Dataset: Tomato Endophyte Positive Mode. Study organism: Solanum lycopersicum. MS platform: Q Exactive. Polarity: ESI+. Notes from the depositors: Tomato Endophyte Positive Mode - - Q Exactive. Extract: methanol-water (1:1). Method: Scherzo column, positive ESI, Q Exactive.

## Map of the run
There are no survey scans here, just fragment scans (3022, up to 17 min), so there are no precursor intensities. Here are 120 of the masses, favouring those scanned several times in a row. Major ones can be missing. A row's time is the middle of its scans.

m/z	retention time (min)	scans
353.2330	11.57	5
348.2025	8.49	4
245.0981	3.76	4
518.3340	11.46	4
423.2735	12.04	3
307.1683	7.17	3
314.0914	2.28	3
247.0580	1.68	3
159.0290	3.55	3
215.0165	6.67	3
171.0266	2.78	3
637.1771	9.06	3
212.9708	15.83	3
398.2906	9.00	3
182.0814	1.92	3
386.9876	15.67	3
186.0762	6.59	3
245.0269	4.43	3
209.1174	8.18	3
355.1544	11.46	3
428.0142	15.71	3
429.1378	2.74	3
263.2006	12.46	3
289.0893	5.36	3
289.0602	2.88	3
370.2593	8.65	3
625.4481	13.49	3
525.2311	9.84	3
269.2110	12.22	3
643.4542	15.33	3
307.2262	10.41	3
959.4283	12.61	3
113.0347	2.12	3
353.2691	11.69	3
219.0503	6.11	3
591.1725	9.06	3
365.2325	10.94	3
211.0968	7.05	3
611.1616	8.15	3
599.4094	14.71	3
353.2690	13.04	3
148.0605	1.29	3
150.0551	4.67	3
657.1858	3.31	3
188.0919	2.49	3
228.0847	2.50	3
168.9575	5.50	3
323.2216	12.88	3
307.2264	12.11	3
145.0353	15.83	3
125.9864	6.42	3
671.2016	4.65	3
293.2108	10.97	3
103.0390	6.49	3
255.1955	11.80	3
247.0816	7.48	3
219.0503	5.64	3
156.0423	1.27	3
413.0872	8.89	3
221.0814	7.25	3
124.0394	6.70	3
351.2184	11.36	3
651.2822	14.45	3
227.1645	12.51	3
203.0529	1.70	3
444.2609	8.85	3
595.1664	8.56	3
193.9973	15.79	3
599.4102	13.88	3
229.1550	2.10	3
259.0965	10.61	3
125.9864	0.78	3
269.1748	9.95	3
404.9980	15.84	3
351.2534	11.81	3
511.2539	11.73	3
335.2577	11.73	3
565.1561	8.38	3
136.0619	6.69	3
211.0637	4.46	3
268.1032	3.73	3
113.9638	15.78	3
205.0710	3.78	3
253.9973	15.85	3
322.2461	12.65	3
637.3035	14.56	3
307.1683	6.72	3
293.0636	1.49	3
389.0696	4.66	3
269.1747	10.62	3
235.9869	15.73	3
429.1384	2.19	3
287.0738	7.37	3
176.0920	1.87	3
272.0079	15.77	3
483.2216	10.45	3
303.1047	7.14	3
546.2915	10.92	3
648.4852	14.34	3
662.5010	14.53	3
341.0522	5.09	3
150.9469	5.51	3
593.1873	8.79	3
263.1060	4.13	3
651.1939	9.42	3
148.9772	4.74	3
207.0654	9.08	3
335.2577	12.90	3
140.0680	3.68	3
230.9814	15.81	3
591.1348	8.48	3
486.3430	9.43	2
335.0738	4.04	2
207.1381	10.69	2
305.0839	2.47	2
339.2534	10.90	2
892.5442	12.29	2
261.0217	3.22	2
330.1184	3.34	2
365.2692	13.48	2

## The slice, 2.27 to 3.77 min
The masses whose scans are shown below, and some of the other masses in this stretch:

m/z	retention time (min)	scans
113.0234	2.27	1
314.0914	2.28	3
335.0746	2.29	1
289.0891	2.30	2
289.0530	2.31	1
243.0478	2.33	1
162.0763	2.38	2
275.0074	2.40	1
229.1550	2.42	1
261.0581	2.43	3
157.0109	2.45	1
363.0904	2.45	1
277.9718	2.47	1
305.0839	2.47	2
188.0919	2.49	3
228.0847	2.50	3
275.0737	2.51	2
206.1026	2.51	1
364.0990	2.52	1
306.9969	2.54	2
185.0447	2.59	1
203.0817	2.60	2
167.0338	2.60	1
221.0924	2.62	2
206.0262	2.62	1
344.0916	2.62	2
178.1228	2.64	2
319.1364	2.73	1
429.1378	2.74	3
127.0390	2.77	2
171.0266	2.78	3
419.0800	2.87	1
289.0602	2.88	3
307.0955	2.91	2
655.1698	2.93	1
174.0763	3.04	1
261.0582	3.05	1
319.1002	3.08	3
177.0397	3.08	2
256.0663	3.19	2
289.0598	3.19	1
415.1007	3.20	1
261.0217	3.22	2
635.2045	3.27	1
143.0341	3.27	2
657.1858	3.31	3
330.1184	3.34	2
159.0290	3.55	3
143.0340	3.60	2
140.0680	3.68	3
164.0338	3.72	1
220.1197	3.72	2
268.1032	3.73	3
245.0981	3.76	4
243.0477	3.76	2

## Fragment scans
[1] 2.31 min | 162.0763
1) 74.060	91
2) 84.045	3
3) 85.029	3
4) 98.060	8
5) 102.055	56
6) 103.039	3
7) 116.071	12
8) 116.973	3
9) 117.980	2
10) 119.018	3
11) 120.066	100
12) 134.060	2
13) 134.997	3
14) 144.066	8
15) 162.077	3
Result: Ion C6H12NO4+, likely [M+H]+ of C6H11NO4; structure open. (p = 0.99). Likely class: Carboxylic acids and derivatives.
Fragment ions: 74.060 = C3H8NO+ loss of C3H4O3; 98.060 = C5H8NO+ loss of CH2O2 + H2O; 102.055 = C4H8NO2+ loss of C2H4O2; 116.071 = C5H10NO2+ loss of CH2O2; 120.066 = C4H10NO3+ loss of C2H2O; 144.066 = C6H10NO3+ loss of H2O; 162.077 = C6H12NO4+ (precursor)
Chance of each structure for C6H11NO4 [M+H]+: 0.35 N-acetyl-threonine, CC(=O)NC(C(=O)O)C(C)O; 0.65 something else

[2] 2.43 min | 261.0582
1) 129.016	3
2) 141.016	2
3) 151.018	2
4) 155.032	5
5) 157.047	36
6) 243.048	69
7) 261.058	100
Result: Ion C8H14NaO8+, likely [M+Na]+ of C8H14O8; structure open. (p = 0.99).
Fragment ions: 129.016 = C3H6NaO4+ loss of C5H8O4; 155.032 = C5H8NaO4+ loss of C3H6O4; 157.047 = C5H10NaO4+ loss of C3H4O4; 243.048 = C8H12NaO7+ loss of H2O; 261.058 = C8H14NaO8+ (precursor)
Chance of each structure for C8H14O8 [M+Na]+: 0.29 3-Deoxy-manno-oct-2-ulosonic acid, O=C(O)C1(O)CC(O)C(O)C(C(O)CO)O1; 0.04 O=C(O)C1(O)CC(O)C(C(O)C(O)CO)O1; 0.03 CC(O)C(O)C(O)C(O)C(O)C(=O)C(=O)O (in silico); 0.64 something else

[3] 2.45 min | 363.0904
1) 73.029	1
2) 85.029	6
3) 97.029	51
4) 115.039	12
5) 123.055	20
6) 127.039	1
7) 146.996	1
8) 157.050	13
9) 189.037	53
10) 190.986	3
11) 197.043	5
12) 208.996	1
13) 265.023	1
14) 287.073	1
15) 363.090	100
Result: By mass alone: 157.050 C7H9O4+, 123.055 C6H7N2O+, 115.039 C5H7O3+, 97.029 C5H5O2+, 85.029 C4H5O2+.

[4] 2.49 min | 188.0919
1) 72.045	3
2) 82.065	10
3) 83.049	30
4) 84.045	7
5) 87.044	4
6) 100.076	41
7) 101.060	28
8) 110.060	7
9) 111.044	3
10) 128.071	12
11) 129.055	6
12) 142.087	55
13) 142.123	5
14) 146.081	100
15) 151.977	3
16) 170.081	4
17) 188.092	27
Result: Composition C8H14NO4+; not identified further. (p = 1.00).
Fragment ions: 82.065 = C5H8N+ loss of C3H6O4; 83.049 = C5H7O+ loss of C3H7NO3; 84.045 = C4H6NO+ loss of C4H8O3; 100.076 = C5H10NO+ loss of C3H4O3; 101.060 = C5H9O2+ loss of C3H5NO2; 110.060 = C6H8NO+ loss of C2H6O3; 128.071 = C6H10NO2+ loss of C2H4O2; 129.055 = C6H9O3+ loss of C2H5NO; 142.087 = C7H12NO2+ loss of CH2O2; 146.081 = C6H12NO3+ loss of C2H2O; 170.081 = C8H12NO3+ loss of H2O; 188.092 = C8H14NO4+ (precursor)

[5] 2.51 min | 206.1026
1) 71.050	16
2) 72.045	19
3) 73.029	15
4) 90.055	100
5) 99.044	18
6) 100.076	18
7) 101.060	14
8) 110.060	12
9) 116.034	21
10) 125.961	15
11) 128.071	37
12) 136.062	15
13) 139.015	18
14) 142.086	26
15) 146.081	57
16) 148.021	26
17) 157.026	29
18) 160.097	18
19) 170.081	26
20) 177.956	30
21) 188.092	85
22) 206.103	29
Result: Ion C8H16NO5+, likely [M+H]+ of C8H15NO5; structure open. (p = 0.99).
Fragment ions: 71.050 = C4H7O+ loss of C4H9NO4; 72.045 = C3H6NO+ loss of C5H10O4; 73.029 = C3H5O2+ loss of C5H11NO3; 90.055 = C3H8NO2+ loss of C5H8O3; 99.044 = C5H7O2+ loss of C3H9NO3; 100.076 = C5H10NO+ loss of C3H6O4; 101.060 = C5H9O2+ loss of C3H7NO3; 110.060 = C6H8NO+; 116.034 = C4H6NO3+ loss of C4H10O2; 128.071 = C6H10NO2+ loss of C2H6O3; 142.086 = C7H12NO2+ loss of CH2O2 + H2O; 146.081 = C6H12NO3+ loss of C2H4O2; 160.097 = C7H14NO3+ loss of CH2O2; 170.081 = C8H12NO3+ loss of 2 H2O; 188.092 = C8H14NO4+ loss of H2O; 206.103 = C8H16NO5+ (precursor)
Chance of each structure for C8H15NO5 [M+H]+: 0.10 3-[(2,3-dihydroxy-3-methylbutanoyl)amino]propanoic acid, CC(C)(O)C(O)C(=O)NCCC(=O)O; 0.90 something else

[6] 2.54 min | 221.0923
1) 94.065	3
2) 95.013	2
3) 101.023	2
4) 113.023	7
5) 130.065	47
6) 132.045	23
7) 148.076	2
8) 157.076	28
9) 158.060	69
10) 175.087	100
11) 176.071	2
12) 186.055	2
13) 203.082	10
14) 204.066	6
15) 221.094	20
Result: Ion C11H13N2O3+, likely [M+H]+ of C11H12N2O3; structure open. (p = 0.96). Likely class: Indoles and derivatives.
Fragment ions: 113.023 = C5H5O3+ loss of C6H8N2; 130.065 = C9H8N+ loss of C2H5NO3; 132.045 = C8H6NO+ loss of C3H7NO2; 157.076 = C10H9N2+ loss of CH2O2 + H2O; 158.060 = C10H8NO+ loss of CH5NO2; 175.087 = C10H11N2O+ loss of CH2O2; 203.082 = C11H11N2O2+ loss of H2O; 204.066 = C11H10NO3+ loss of NH3; 221.094 = C11H13N2O3+ (precursor)
Chance of each structure for C11H12N2O3 [M+H]+: 0.38 Oxindolylalanine, NC(CC1C(=O)Nc2ccccc21)C(=O)O; 0.04 O=C(O)C1CC2c3ccccc3NOC2N1; 0.04 2-(3-amino-2-oxo-3,4-dihydro-1H-quinolin-4-yl)acetic acid, NC1C(=O)Nc2ccccc2C1CC(=O)O; 0.03 O=C(O)C1CC2(O)c3ccccc3NC2N1; 0.51 something else

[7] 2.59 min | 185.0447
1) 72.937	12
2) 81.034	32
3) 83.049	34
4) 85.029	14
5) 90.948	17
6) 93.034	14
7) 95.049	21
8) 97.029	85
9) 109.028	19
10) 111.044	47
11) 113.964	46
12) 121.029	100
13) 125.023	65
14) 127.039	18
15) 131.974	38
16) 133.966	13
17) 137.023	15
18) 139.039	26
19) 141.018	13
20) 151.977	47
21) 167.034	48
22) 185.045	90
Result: Level 4: C8H9O5+.
Fragment ions: 81.034 = C5H5O+ loss of C3H4O4; 83.049 = C5H7O+ loss of C3H2O4; 85.029 = C4H5O2+ loss of C4H4O3; 93.034 = C6H5O+ loss of C2H4O4; 95.049 = C6H7O+ loss of C2H2O4; 97.029 = C5H5O2+ loss of C3H4O3; 109.028 = C6H5O2+ loss of C2H4O3; 111.044 = C6H7O2+ loss of C2H2O3; 121.029 = C7H5O2+ loss of CH2O2 + H2O; 125.023 = C6H5O3+ loss of C2H4O2; 127.039 = C6H7O3+ loss of C2H2O2; 137.023 = C7H5O3+ loss of CH4O2; 139.039 = C7H7O3+ loss of CH2O2; 141.018 = C6H5O4+ loss of C2H4O; 167.034 = C8H7O4+ loss of H2O; 185.045 = C8H9O5+ (precursor)

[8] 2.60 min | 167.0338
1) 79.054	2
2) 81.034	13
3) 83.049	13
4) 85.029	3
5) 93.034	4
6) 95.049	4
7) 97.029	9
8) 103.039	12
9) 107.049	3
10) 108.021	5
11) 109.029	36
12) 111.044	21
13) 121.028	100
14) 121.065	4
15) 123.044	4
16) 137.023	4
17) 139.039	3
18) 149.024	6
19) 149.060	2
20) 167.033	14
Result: Composition C8H7O4+; not identified further. (p = 0.99).
Fragment ions: 81.034 = C5H5O+ loss of C3H2O3; 83.049 = C5H7O+ loss of C3O3; 93.034 = C6H5O+ loss of C2H2O3; 95.049 = C6H7O+ loss of C2O3; 97.029 = C5H5O2+ loss of C3H2O2; 109.029 = C6H5O2+ loss of C2H2O2; 111.044 = C6H7O2+ loss of C2O2; 121.028 = C7H5O2+ loss of CH2O2; 149.024 = C8H5O3+ loss of H2O; 167.033 = C8H7O4+ (precursor)

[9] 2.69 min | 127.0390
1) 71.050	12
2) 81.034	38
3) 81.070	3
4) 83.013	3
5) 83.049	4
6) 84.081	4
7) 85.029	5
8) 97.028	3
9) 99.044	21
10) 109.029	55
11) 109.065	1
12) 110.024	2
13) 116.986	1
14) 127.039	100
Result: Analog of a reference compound (Cc1cc(O)c(C)o1); mass difference +13.9793, +O -H2. 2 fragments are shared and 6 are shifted. Likely C6H6O3, observed as [M+H]+. Likely change: CH2 oxidized to a carbonyl. Treat the relationship as a lead only.
Fragment ions: 71.050 = C4H7O+ loss of C2O2; 81.034 = C5H5O+ loss of CH2O2; 83.013 = C4H3O2+ loss of C2H4O; 85.029 = C4H5O2+ loss of C2H2O; 99.044 = C5H7O2+ loss of CO; 109.029 = C6H5O2+ loss of H2O; 127.039 = C6H7O3+ (precursor)

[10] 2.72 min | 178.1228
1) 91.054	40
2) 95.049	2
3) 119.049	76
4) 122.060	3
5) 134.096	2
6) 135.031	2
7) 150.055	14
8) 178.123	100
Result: Composition C11H16NO+; not identified further. (p = 1.00).
Fragment ions: 91.054 = C7H7+ loss of C4H9NO; 119.049 = C8H7O+ loss of C3H9N; 178.123 = C11H16NO+ (precursor)
Chance of each structure for C11H16NO [M]+: 0.12 [(E)-2-(4-hydroxyphenyl)ethenyl]-trimethylazanium, C[N+](C)(C)C=Cc1ccc(O)cc1; 0.10 trimethyl(phenacyl)azanium, C[N+](C)(C)CC(=O)c1ccccc1; 0.06 trimethyl-(4-methylbenzoyl)azanium, Cc1ccc(C(=O)[N+](C)(C)C)cc1; 0.05 (2-formylphenyl)methyl-trimethylazanium, C[N+](C)(C)Cc1ccccc1C=O; 0.67 something else

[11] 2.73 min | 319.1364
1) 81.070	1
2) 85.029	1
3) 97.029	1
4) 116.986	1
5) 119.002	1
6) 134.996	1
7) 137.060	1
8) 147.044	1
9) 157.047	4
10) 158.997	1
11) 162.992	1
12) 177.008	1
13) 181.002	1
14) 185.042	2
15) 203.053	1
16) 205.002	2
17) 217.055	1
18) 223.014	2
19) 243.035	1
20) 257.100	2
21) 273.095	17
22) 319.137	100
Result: Ion C12H24NaO8+, likely [M+Na]+ of C12H24O8; structure open. (p = 0.93).
Fragment ions: 85.029 = C4H5O2+; 97.029 = C5H5O2+; 147.044 = C9H7O2+; 157.047 = C5H10NaO4+ loss of C7H14O4; 185.042 = C6H10NaO5+ loss of C6H14O3; 257.100 = C10H18NaO6+ loss of C2H6O2; 273.095 = C10H18NaO7+ loss of C2H6O; 319.137 = C12H24NaO8+ (precursor)

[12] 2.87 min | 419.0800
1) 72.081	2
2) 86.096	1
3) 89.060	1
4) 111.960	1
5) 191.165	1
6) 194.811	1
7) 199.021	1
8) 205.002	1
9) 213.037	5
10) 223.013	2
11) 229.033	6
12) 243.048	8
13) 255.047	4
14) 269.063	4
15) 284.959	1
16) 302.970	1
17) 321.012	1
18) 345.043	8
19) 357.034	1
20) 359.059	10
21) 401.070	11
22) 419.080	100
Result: Ion C14H20NaO13+, likely [M+Na]+ of C14H20O13; structure open. (p = 0.92).
Fragment ions: 89.060 = C4H9O2+; 199.021 = C6H8NaO6+; 213.037 = C7H10NaO6+; 229.033 = C7H10NaO7+ loss of C7H10O6; 243.048 = C8H12NaO7+ loss of C6H8O6; 255.047 = C9H12NaO7+ loss of C5H8O6; 269.063 = C10H14NaO7+ loss of C4H6O6; 345.043 = C11H14NaO11+ loss of C3H6O2; 359.059 = C12H16NaO11+ loss of C2H4O2; 401.070 = C14H18NaO12+ loss of H2O; 419.080 = C14H20NaO13+ (precursor)

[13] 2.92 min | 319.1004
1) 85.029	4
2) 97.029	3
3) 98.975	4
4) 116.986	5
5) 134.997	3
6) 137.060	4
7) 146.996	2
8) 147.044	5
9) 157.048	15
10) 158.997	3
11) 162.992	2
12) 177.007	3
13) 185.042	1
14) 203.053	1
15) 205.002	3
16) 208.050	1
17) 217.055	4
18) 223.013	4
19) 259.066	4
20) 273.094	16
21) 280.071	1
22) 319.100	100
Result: Ion C11H20NaO9+, likely [M+Na]+ of C11H20O9; structure open. (p = 0.95).
Fragment ions: 85.029 = C4H5O2+; 97.029 = C5H5O2+; 137.060 = C8H9O2+; 147.044 = C9H7O2+; 157.048 = C5H10NaO4+ loss of C6H10O5; 185.042 = C6H10NaO5+ loss of C5H10O4; 203.053 = C6H12NaO6+ loss of C5H8O3; 217.055 = C5H13O9+ loss of C6H7Na; 273.094 = C10H18NaO7+ loss of CH2O2; 319.100 = C11H20NaO9+ (precursor)

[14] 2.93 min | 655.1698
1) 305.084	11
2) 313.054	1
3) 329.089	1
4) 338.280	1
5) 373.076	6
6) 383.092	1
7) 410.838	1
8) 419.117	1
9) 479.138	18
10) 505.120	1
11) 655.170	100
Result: Ion C23H36NaO20+, likely [M+Na]+ of C23H36O20; structure open. (p = 0.96). Likely class: Organooxygen compounds.
Fragment ions: 305.084 = C10H18NaO9+; 313.054 = C11H14NaO9+; 329.089 = C14H17O9+; 479.138 = C17H28NaO14+ loss of C6H8O6; 505.120 = C20H25O15+; 655.170 = C23H36NaO20+ (precursor)

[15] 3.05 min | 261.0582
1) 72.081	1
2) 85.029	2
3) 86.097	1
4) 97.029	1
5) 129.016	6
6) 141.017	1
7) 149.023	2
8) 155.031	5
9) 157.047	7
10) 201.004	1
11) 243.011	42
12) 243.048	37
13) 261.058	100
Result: Ion C8H14NaO8+, likely [M+Na]+ of C8H14O8; structure open. A better scan would help confirm this. (p = 0.91).
Fragment ions: 85.029 = C4H5O2+ loss of C4H9NaO6; 129.016 = C3H6NaO4+ loss of C5H8O4; 155.031 = C5H8NaO4+ loss of C3H6O4; 157.047 = C5H10NaO4+ loss of C3H4O4; 243.048 = C8H12NaO7+ loss of H2O; 261.058 = C8H14NaO8+ (precursor)
Chance of each structure for C8H14O8 [M+Na]+: 0.26 3-Deoxy-manno-oct-2-ulosonic acid, O=C(O)C1(O)CC(O)C(O)C(C(O)CO)O1; 0.04 O=C(O)C1(O)CC(O)C(C(O)C(O)CO)O1; 0.03 CC(O)C(O)C(O)C(O)C(O)C(=O)C(=O)O (in silico); 0.67 something else

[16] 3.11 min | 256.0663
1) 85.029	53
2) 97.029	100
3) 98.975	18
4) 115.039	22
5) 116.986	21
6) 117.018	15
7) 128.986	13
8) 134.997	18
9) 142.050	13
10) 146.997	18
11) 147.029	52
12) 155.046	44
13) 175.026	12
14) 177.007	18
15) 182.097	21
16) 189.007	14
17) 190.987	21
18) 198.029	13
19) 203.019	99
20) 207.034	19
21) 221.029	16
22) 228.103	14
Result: Ion formula probably C7H14NO9+. (p = 0.63).
Fragment ions: 85.029 = C4H5O2+ loss of C3H9NO7; 97.029 = C5H5O2+; 115.039 = C5H7O3+ loss of C2H7NO6; 117.018 = C4H5O4+ loss of C3H9NO5; 147.029 = C5H7O5+ loss of C2H7NO4; 203.019 = C7H7O7+ loss of 2 H2O + NH3; 221.029 = C7H9O8+ loss of H2O + NH3

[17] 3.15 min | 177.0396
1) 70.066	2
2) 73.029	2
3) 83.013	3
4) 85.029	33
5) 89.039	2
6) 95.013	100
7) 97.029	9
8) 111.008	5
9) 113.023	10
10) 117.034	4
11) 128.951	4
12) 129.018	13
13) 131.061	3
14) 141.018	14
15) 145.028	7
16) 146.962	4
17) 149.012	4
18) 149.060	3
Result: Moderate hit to Ascorbic acid, O=C1OC(C(O)CO)C(O)=C1O; C6H8O6 as [M+H]+. The formula is firmer than the structure. Alternative with the same formula: OCC(O)c1oc(O)c(O)c1O. (Organoheterocyclic compounds > Dihydrofurans).
Fragment ions: 73.029 = C3H5O2+ loss of C3H4O4; 83.013 = C4H3O2+ loss of C2H6O4; 85.029 = C4H5O2+ loss of C2H4O4; 95.013 = C5H3O2+; 97.029 = C5H5O2+ loss of CH4O4; 111.008 = C5H3O3+; 113.023 = C5H5O3+ loss of CH2O2 + H2O; 129.018 = C5H5O4+ loss of CH4O2; 141.018 = C6H5O4+ loss of 2 H2O

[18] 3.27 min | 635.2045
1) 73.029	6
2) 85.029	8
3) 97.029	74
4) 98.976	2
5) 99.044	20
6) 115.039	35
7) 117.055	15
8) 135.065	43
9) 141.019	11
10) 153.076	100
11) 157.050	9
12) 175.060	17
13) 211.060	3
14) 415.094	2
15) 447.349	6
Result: Ion C23H39O20+, likely [M+H]+ of C23H38O20; structure open. This ion alone may not settle the call. (p = 0.87).
Fragment ions: 73.029 = C3H5O2+; 85.029 = C4H5O2+; 97.029 = C5H5O2+; 99.044 = C5H7O2+; 115.039 = C5H7O3+; 117.055 = C5H9O3+; 135.065 = C5H11O4+; 141.019 = C6H5O4+; 153.076 = C5H13O5+; 157.050 = C7H9O4+; 175.060 = C7H11O5+

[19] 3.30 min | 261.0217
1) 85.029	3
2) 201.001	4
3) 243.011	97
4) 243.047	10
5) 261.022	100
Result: Ion C7H10NaO9+, likely [M+Na]+ of C7H10O9; structure open. (p = 0.92).
Fragment ions: 201.001 = C5H6NaO7+ loss of C2H4O2; 243.011 = C7H8NaO8+ loss of H2O; 261.022 = C7H10NaO9+ (precursor)

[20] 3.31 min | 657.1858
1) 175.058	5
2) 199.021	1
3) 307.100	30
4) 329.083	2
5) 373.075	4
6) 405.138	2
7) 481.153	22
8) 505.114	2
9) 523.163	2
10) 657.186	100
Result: Elutes with scan 18, and the two masses fit one molecule, C23H38O20, as [M+H]+ there and [M+Na]+ here. The ion is then C23H38NaO20+.
Fragment ions: 175.058 = C5H12NaO5+; 307.100 = C10H20NaO9+; 329.083 = C12H18NaO9+; 373.075 = C13H18NaO11+; 481.153 = C17H30NaO14+ loss of C6H8O6; 523.163 = C19H32NaO15+ loss of C4H6O5; 657.186 = C23H38NaO20+ (precursor)

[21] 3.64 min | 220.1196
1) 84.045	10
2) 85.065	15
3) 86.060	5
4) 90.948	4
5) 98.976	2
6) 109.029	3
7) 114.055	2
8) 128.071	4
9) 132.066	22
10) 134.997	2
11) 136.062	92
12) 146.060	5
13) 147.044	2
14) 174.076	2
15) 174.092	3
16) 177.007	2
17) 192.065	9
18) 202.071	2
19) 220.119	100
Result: Ion C10H14N5O+, likely [M+H]+ of C10H13N5O; structure open. (p = 0.93).
Fragment ions: 84.045 = C4H6NO+ loss of C6H8N4; 85.065 = C5H9O+ loss of C5H5N5; 86.060 = C4H8NO+ loss of C6H6N4; 136.062 = C5H6N5+ loss of C5H8O; 220.119 = C10H14N5O+ (precursor)
Chance of each structure for C10H13N5O [M+H]+: 0.10 Zeatin, CC(=CCNc1nc[nH]c2ncnc1-2)CO; 0.04 5-(7H-purin-6-ylamino)pentan-2-one, CC(=O)CCCNc1ncnc2nc[nH]c12; 0.86 something else

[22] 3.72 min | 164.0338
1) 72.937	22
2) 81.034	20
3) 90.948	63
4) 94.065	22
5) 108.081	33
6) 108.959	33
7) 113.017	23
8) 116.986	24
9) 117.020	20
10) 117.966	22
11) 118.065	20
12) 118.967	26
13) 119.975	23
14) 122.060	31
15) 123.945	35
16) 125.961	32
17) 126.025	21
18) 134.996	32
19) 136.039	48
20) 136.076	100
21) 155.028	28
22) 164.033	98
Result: Ion formula probably C8H6NO3+. The call may need more than this one scan.

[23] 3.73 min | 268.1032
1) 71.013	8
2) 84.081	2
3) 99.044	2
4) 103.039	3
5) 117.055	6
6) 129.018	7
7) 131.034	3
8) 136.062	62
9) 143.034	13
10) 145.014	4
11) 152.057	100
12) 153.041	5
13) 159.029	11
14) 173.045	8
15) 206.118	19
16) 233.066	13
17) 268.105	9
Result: Ion C10H14N5O4+, likely [M+H]+ of C10H13N5O4; structure open. (p = 0.97).
Fragment ions: 71.013 = C3H3O2+ loss of C7H11N5O2; 117.055 = C5H9O3+ loss of C5H5N5O; 129.018 = C5H5O4+ loss of C5H9N5; 136.062 = C5H6N5+ loss of C5H8O4; 143.034 = C6H7O4+ loss of C4H7N5; 152.057 = C5H6N5O+ loss of C5H8O3; 153.041 = C5H5N4O2+ loss of C5H9NO2; 173.045 = C8H5N4O+; 233.066 = C10H9N4O3+ loss of H2O + NH3; 268.105 = C10H14N5O4+ (precursor)
Chance of each structure for C10H13N5O4 [M+H]+: 0.10 2'-Deoxyguanosine, N=c1nc(O)c2ncn(C3CC(O)C(CO)O3)c2[nH]1; 0.04 Nc1nc(=O)c2ncn(C3OC(CO)CC3O)c2[nH]1; 0.86 something else

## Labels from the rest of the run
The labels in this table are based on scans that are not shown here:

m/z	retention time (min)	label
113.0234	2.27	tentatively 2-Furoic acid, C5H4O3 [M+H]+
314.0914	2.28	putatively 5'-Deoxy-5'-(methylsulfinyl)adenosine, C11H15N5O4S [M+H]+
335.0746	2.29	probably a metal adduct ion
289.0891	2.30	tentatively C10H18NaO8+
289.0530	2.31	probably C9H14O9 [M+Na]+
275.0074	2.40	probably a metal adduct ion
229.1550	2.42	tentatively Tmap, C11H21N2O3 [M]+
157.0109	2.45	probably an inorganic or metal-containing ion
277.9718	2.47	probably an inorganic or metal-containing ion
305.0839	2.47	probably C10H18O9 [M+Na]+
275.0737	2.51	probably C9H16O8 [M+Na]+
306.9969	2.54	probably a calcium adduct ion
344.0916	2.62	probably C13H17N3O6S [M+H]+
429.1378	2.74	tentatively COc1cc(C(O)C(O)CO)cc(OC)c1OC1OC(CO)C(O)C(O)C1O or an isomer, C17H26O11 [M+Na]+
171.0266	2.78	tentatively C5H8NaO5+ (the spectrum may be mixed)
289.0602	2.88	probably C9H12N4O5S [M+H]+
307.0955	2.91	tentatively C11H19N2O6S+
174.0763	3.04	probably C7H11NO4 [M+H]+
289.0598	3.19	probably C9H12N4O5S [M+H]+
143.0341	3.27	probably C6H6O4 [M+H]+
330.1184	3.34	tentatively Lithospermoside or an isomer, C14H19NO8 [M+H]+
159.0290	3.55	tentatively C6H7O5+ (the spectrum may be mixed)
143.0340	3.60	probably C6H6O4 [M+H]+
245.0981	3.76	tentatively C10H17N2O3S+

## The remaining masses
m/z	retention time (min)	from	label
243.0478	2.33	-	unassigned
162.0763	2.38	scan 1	probably C6H11NO4 [M+H]+
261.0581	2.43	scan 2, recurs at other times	probably C8H14O8 [M+Na]+ (perhaps background, or a peak's tail)
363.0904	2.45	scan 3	unassigned
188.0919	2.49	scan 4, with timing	probably [M+H-H2O]+ of the molecule that gives 206.1026 (C8H15NO5)
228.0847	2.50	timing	probably [M+Na]+ of the molecule that gives 206.1026 (C8H15NO5)
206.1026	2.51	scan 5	probably C8H15NO5 [M+H]+
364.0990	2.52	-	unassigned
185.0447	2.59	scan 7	C8H9O5+
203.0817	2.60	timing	probably [M+H-H2O]+ of the molecule that gives 221.0924 (C11H12N2O3)
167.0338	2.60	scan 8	C8H7O4+
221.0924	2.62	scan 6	probably C11H12N2O3 [M+H]+
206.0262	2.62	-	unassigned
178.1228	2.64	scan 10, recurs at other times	C11H16NO+ (perhaps background, or a peak's tail)
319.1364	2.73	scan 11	probably C12H24O8 [M+Na]+
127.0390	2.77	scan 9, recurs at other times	probably C6H6O3 [M+H]+ (perhaps background, or a peak's tail)
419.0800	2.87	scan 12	probably C14H20O13 [M+Na]+
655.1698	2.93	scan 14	probably C23H36O20 [M+Na]+
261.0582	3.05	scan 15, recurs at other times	probably C8H14O8 [M+Na]+ (perhaps background, or a peak's tail)
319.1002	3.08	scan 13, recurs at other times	probably C11H20O9 [M+Na]+ (perhaps background, or a peak's tail)
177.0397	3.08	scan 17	tentatively Ascorbic acid or an isomer, C6H8O6 [M+H]+
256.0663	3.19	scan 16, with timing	probably [M+NH4]+ of the molecule that gives 261.0217 (C7H10O9)
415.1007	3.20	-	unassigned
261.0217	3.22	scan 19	probably C7H10O9 [M+Na]+
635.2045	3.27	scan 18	probably C23H38O20 [M+H]+
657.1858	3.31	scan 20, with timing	probably [M+Na]+ of the molecule that gives 635.2045 (C23H38O20)
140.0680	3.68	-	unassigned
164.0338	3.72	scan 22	tentatively C8H6NO3+
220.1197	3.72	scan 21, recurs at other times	probably C10H13N5O [M+H]+ (perhaps background, or a peak's tail)
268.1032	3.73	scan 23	probably C10H13N5O4 [M+H]+
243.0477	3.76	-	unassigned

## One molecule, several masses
- At 2.51 min, 3 masses probably come from one molecule, C8H15NO5: 206.1026 [M+H]+, 228.0847 [M+Na]+ and 188.0919 [M+H-H2O]+.
- At 2.62 min, 2 masses probably come from one molecule, C11H12N2O3: 221.0924 [M+H]+ and 203.0817 [M+H-H2O]+.
- At 3.22 min, 2 masses probably come from one molecule, C7H10O9: 261.0217 [M+Na]+ and 256.0663 [M+NH4]+.
- At 3.27 min, 2 masses probably come from one molecule, C23H38O20: 635.2045 [M+H]+ and 657.1858 [M+Na]+.